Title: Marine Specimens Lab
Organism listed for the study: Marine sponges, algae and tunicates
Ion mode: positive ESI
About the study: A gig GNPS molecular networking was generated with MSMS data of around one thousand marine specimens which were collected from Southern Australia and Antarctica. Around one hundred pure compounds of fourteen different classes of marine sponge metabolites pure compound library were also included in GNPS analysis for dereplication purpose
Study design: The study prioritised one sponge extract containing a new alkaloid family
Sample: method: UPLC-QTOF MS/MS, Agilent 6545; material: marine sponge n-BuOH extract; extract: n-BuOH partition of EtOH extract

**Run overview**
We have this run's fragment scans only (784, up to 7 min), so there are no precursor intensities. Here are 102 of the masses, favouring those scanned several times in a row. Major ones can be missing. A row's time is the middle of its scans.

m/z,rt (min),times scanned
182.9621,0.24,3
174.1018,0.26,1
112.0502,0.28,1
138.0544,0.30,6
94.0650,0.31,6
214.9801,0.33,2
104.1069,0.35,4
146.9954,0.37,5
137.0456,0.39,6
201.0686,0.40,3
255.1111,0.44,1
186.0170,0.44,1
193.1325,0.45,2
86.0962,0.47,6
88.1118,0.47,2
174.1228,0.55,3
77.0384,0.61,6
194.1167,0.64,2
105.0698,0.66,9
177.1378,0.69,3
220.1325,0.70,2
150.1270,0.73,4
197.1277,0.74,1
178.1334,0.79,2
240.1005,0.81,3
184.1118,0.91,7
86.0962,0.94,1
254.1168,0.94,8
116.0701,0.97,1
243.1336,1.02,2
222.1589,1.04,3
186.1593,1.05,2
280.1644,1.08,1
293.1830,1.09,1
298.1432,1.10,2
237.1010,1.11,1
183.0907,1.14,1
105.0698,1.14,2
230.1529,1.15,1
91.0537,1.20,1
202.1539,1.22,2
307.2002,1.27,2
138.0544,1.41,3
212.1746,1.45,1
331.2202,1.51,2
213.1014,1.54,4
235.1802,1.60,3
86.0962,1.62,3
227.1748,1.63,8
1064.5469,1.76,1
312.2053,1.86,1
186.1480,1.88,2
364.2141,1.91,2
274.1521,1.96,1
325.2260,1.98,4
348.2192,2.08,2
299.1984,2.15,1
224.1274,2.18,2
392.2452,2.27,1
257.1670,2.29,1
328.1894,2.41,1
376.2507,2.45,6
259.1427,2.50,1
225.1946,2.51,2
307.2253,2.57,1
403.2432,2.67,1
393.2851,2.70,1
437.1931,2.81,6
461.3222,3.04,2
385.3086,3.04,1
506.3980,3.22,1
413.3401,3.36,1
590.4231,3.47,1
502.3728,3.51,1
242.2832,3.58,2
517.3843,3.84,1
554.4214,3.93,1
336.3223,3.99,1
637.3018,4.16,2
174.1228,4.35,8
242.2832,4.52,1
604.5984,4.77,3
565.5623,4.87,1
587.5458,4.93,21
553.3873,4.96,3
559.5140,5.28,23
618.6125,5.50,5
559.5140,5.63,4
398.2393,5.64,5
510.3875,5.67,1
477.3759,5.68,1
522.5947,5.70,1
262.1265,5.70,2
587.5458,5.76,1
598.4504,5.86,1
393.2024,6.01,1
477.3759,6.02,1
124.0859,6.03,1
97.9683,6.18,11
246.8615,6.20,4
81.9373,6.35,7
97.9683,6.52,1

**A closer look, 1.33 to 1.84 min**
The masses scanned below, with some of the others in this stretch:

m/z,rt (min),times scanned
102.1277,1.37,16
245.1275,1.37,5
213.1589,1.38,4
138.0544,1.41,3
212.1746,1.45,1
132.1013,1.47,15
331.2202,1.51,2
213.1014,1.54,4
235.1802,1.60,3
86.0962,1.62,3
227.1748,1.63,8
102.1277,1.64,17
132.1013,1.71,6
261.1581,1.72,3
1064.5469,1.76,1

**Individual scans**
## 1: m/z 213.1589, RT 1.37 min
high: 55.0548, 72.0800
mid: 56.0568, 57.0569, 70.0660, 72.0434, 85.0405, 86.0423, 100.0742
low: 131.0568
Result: Tentative composition C11H21N2O2+. Estimated probability 0.81.
Fragment ions:
55.0548 C4H7+
70.0660 C4H8N+
72.0434 C3H6NO+
72.0800 C4H10N+
85.0405 C3H5N2O+
100.0742 C5H10NO+

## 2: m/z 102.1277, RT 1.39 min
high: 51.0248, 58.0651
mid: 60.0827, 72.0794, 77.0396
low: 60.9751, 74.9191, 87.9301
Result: The ion is C6H16N+. This scan alone may not settle the call. Much of the strong signal is not assigned to this ion.

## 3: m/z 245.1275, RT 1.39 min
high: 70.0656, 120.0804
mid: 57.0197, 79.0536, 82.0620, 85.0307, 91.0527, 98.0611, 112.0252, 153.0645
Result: C14H17N2O2+; most likely C14H16N2O2 as [M+H]+. No structure assigned. Estimated probability 0.86. Likely class: Carboxylic acids and derivatives.
Chance of each structure for C14H16N2O2 [M+H]+:
cyclo(L-Phe-D-Pro), O=C1NC(Cc2ccccc2)C(=O)N2CCCC12: 15%
Cc1ccccc1C1C(=O)NC(=O)C2CCCN21: 8%
other: 77%
Fragment ions:
70.0656 C4H8N+
79.0536 C6H7+
91.0527 C7H7+
98.0611 C5H8NO+
120.0804 C8H10N+
153.0645 C7H9N2O2+ loss of C7H8

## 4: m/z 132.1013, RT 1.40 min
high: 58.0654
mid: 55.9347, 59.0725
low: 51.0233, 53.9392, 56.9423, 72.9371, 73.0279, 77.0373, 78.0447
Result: C6H14NO2+; most likely C6H13NO2 as [M+H]+. No structure assigned. Estimated probability 0.71. Likely class: Carboxylic acids and derivatives.
Fragment ions:
51.0233 C4H3+
58.0654 C3H8N+ loss of C3H6O2

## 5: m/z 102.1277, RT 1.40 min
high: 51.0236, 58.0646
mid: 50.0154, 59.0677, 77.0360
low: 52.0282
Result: C6H16N+; most likely C6H15N as [M+H]+. No structure assigned.

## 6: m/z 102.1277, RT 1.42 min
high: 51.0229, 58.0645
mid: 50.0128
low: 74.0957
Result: Likely Triethylamine, CCN(CC)CC (C6H15N, [M+H]+). Estimated probability 0.76. Likely class: Organonitrogen compounds.
Chance of each structure for C6H15N [M+H]+:
Triethylamine, CCN(CC)CC: 76%
other: 24%
Fragment ions:
58.0645 C3H8N+ loss of C3H8

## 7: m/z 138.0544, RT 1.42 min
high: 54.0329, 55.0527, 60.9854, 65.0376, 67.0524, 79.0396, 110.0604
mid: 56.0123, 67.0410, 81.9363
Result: The ion is C7H8NO2+. Estimated probability 0.96.
Fragment ions:
54.0329 C3H4N+ loss of C4H4O2
55.0527 C4H7+ loss of C3HNO2
56.0123 C2H2NO+ loss of C5H6O
65.0376 C5H5+ loss of C2H3NO2
110.0604 C6H8NO+ loss of CO

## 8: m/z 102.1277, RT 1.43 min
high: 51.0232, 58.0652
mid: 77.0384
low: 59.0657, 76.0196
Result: C6H16N+; most likely C6H15N as [M+H]+. No structure assigned. Estimated probability 0.89. Likely class: Organonitrogen compounds.
Chance of each structure for C6H15N [M+H]+:
Triethylamine, CCN(CC)CC: 25%
1,3-Dimethylbutylamine, CC(C)CC(C)N: 11%
N,N-dimethylbutylamine, CCCCN(C)C: 9%
other: 55%
Fragment ions:
58.0652 C3H8N+ loss of C3H8

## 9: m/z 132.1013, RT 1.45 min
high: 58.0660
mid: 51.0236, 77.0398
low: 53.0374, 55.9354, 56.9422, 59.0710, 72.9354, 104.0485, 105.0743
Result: The ion is C6H14NO2+. Estimated probability 0.98. Likely class: Carboxylic acids and derivatives. This scan alone may not settle the call.
Fragment ions:
51.0236 C4H3+
53.0374 C4H5+
58.0660 C3H8N+ loss of C3H6O2

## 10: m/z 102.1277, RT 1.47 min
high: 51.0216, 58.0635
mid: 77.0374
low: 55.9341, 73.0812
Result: The ion is C6H16N+. This scan alone may not settle the call. Much of the strong signal is not assigned to this ion.

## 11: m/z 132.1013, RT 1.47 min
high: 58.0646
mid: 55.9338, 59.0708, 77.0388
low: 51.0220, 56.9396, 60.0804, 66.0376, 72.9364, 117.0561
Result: C6H14NO2+; most likely C6H13NO2 as [M+H]+. No structure assigned. Estimated probability 0.71. Likely class: Carboxylic acids and derivatives.
Fragment ions:
58.0646 C3H8N+ loss of C3H6O2

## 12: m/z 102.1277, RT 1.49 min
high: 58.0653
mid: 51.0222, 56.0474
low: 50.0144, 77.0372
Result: Likely Triethylamine, CCN(CC)CC (C6H15N, [M+H]+). Estimated probability 0.76. Likely class: Organonitrogen compounds.
Chance of each structure for C6H15N [M+H]+:
Triethylamine, CCN(CC)CC: 76%
other: 24%
Fragment ions:
58.0653 C3H8N+ loss of C3H8

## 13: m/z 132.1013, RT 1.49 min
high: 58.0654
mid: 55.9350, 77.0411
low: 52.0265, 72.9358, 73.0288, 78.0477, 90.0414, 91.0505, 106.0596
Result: The ion is C6H14NO2+. Estimated probability 0.98. Likely class: Carboxylic acids and derivatives. This scan alone may not settle the call.
Fragment ions:
58.0654 C3H8N+ loss of C3H6O2
73.0288 C3H5O2+ loss of C3H9N

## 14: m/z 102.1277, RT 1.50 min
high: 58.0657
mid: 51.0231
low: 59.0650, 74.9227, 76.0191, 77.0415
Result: Likely Triethylamine, CCN(CC)CC (C6H15N, [M+H]+). Estimated probability 0.76. Likely class: Organonitrogen compounds.
Chance of each structure for C6H15N [M+H]+:
Triethylamine, CCN(CC)CC: 76%
other: 24%
Fragment ions:
58.0657 C3H8N+ loss of C3H8

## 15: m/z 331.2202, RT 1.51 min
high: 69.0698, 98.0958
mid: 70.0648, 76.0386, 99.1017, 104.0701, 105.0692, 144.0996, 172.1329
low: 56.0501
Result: Ranked ion formulas (unconfirmed): C16H31N2O5+, score 0.12. By mass alone: 104.0701 C4H10NO2+, 98.0958 C6H12N+, 76.0386 C2H6NO2+, 70.0648 C4H8N+, 69.0698 C5H9+, 56.0501 C3H6N+.

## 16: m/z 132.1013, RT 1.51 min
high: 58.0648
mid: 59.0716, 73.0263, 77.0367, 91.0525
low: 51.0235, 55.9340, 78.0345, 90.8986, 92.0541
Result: The ion is C6H14NO2+. Estimated probability 0.98. Likely class: Carboxylic acids and derivatives. This scan alone may not settle the call.
Fragment ions:
51.0235 C4H3+
58.0648 C3H8N+ loss of C3H6O2

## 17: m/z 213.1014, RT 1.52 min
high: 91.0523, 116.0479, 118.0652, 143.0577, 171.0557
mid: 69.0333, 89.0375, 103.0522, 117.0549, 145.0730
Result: Tentative composition C13H13N2O+.

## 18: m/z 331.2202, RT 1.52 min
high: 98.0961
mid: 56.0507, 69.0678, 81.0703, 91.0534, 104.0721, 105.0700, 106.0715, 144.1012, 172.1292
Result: By mass alone: 105.0700 C8H9+, 98.0961 C6H12N+, 81.0703 C6H9+, 56.0507 C3H6N+.

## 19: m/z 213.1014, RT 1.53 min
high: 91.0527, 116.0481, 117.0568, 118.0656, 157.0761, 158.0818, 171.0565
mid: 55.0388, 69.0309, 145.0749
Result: Tentative composition C13H13N2O+. Estimated probability 0.59.
Fragment ions:
91.0527 C7H7+
116.0481 C8H6N+ loss of C5H7NO
118.0656 C8H8N+ loss of C5H5NO
145.0749 C9H9N2+ loss of C4H4O
157.0761 C10H9N2+ loss of C3H4O
171.0565 C10H7N2O+ loss of C3H6

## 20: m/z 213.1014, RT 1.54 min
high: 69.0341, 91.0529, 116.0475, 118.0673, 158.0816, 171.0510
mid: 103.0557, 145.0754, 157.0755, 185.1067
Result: C13H13N2O+; most likely C13H12N2O as [M+H]+. No structure assigned. Much of the strong signal is not assigned to this ion.

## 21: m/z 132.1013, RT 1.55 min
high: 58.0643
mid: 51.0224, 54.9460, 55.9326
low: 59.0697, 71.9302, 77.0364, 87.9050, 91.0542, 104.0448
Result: The ion is C6H14NO2+. Estimated probability 0.98. Likely class: Carboxylic acids and derivatives. This scan alone may not settle the call.
Fragment ions:
51.0224 C4H3+
58.0643 C3H8N+ loss of C3H6O2

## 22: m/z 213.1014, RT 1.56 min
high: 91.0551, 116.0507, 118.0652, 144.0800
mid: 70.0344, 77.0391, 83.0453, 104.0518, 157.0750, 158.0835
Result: Tentative composition C13H13N2O+. Estimated probability 0.64.
Fragment ions:
77.0391 C6H5+
91.0551 C7H7+
116.0507 C8H6N+ loss of C5H7NO
118.0652 C8H8N+ loss of C5H5NO
144.0800 C10H10N+ loss of C3H3NO
157.0750 C10H9N2+ loss of C3H4O

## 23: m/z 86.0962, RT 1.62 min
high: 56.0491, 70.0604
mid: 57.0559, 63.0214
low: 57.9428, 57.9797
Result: C5H12N+; most likely C5H11N as [M+H]+. No structure assigned. This scan alone may not settle the call. Estimated probability 0.85.
Chance of each structure for C5H11N [M+H]+:
1-methylpyrrolidine, CN1CCCC1: 23%
2-ethyl-1-methylaziridine, CCC1CN1C: 10%
Cyclopentylamine, NC1CCCC1: 10%
other: 57%
Fragment ions:
56.0491 C3H6N+ loss of C2H6

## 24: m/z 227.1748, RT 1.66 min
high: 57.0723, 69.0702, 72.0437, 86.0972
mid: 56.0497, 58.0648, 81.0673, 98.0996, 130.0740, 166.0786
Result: Tentative composition C12H23N2O2+. Estimated probability 0.81.
Chance of each structure for C12H22N2O2 [M+H]+:
Cyclo-(Leu-Ile), CCC(C)C1N=C(O)C(CC(C)C)N=C1O: 13%
1-octylpiperazine-2,3-dione, CCCCCCCCN1CCNC(=O)C1=O: 3%
other: 84%
Fragment ions:
56.0497 C3H6N+
58.0648 C3H8N+
69.0702 C5H9+
72.0437 C3H6NO+
86.0972 C5H12N+

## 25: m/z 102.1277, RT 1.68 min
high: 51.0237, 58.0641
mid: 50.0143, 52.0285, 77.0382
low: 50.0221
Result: C6H16N+; most likely C6H15N as [M+H]+. No structure assigned.

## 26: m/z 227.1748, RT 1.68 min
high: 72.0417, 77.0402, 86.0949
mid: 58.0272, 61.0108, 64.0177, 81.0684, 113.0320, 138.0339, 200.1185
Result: The ion is C12H23N2O2+. This scan alone may not settle the call. Much of the strong signal is not assigned to this ion.

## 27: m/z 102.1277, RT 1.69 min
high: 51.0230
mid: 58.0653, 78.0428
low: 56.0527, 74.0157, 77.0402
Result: Tentative composition C6H16N+. This scan alone may not settle the call.

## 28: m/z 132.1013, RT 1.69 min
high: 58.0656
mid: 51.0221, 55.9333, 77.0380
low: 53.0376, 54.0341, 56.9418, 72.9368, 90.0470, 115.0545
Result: The ion is C6H14NO2+. This scan alone may not settle the call. Estimated probability 0.98.
Fragment ions:
51.0221 C4H3+
53.0376 C4H5+
54.0341 C3H4N+
58.0656 C3H8N+ loss of C3H6O2

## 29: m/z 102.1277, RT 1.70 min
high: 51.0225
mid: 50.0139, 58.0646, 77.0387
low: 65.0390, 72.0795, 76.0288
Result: C6H16N+; most likely C6H15N as [M+H]+. No structure assigned.

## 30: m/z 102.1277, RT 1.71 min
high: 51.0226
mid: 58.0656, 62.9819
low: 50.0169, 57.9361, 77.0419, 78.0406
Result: C6H16N+; most likely C6H15N as [M+H]+. No structure assigned.

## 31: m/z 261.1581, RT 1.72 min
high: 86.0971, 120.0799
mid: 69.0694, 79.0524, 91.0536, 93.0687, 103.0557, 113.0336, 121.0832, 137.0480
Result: Ranked ion formulas (unconfirmed): C15H21N2O2+, score 0.53. Assuming C15H21N2O2+: assigned ions: 120.0799 C8H10N+, 113.0336 C4H5N2O2+, 93.0687 C7H9+, 91.0536 C7H7+, 86.0971 C5H12N+, 69.0694 C5H9+.

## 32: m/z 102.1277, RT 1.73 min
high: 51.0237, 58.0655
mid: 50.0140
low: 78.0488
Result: Likely Triethylamine, CCN(CC)CC (C6H15N, [M+H]+). Estimated probability 0.76. Likely class: Organonitrogen compounds.
Chance of each structure for C6H15N [M+H]+:
Triethylamine, CCN(CC)CC: 76%
other: 24%
Fragment ions:
58.0655 C3H8N+ loss of C3H8

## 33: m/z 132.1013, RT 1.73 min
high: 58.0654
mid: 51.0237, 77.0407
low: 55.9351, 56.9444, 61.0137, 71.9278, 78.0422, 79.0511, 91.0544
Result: The ion is C6H14NO2+. This scan alone may not settle the call. Estimated probability 0.98.
Fragment ions:
51.0237 C4H3+
58.0654 C3H8N+ loss of C3H6O2

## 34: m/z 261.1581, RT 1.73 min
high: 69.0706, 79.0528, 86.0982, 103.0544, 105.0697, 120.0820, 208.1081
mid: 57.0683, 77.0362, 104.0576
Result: Ranked ion formulas (unconfirmed): C15H21N2O2+, score 0.47. By mass alone: 105.0697 C8H9+, 103.0544 C8H7+, 69.0706 C5H9+, 57.0683 C4H9+.

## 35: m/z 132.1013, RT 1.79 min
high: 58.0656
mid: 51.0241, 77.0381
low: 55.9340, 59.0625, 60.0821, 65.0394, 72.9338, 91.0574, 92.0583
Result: The ion is C6H14NO2+. This scan alone may not settle the call. Estimated probability 0.98.
Fragment ions:
51.0241 C4H3+
58.0656 C3H8N+ loss of C3H6O2
60.0821 C3H10N+ loss of C3H4O2
65.0394 C5H5+

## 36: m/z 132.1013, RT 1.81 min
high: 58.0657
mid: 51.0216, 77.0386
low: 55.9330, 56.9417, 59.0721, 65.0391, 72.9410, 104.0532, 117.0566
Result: The ion is C6H14NO2+. This scan alone may not settle the call. Estimated probability 0.98.
Chance of each structure:
Alanine betaine, CC(C(=O)[O-])[N+](C)(C)C as [M+H]+: 26%
(2-methoxy-2-oxoethyl)-trimethylazanium, COC(=O)C[N+](C)(C)C as [M]+: 5%
Beta-alanine betaine, C[N+](C)(C)CCC(=O)[O-] as [M+H]+: 4%
(3-hydroxy-2-oxopropyl)-trimethylazanium, C[N+](C)(C)CC(=O)CO as [M]+: 3%
other: 62%
Fragment ions:
51.0216 C4H3+
58.0657 C3H8N+ loss of C3H6O2
65.0391 C5H5+

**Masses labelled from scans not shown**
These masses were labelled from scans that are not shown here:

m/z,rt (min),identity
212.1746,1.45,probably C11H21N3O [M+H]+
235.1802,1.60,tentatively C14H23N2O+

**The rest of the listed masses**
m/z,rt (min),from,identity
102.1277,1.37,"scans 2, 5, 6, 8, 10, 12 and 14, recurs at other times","likely Triethylamine, C6H15N [M+H]+, usually a lab contaminant (perhaps background, or a peak's tail)"
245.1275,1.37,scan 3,probably C14H16N2O2 [M+H]+
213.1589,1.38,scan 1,tentatively C11H21N2O2+
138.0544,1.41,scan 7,C7H8NO2+
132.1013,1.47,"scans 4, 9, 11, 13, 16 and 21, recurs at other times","probably C6H13NO2 [M+H]+ (perhaps background, or a peak's tail)"
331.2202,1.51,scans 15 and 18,unknown
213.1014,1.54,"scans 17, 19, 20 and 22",probably C13H12N2O [M+H]+ (the spectrum may be mixed)
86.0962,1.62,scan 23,probably C5H11N [M+H]+
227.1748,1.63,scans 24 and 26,tentatively C12H23N2O2+
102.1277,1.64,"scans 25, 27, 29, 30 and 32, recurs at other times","likely Triethylamine, C6H15N [M+H]+, usually a lab contaminant (perhaps background, or a peak's tail)"
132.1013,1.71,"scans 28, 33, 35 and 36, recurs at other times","probably C6H14NO2+ (perhaps background, or a peak's tail)"
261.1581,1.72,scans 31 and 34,unknown
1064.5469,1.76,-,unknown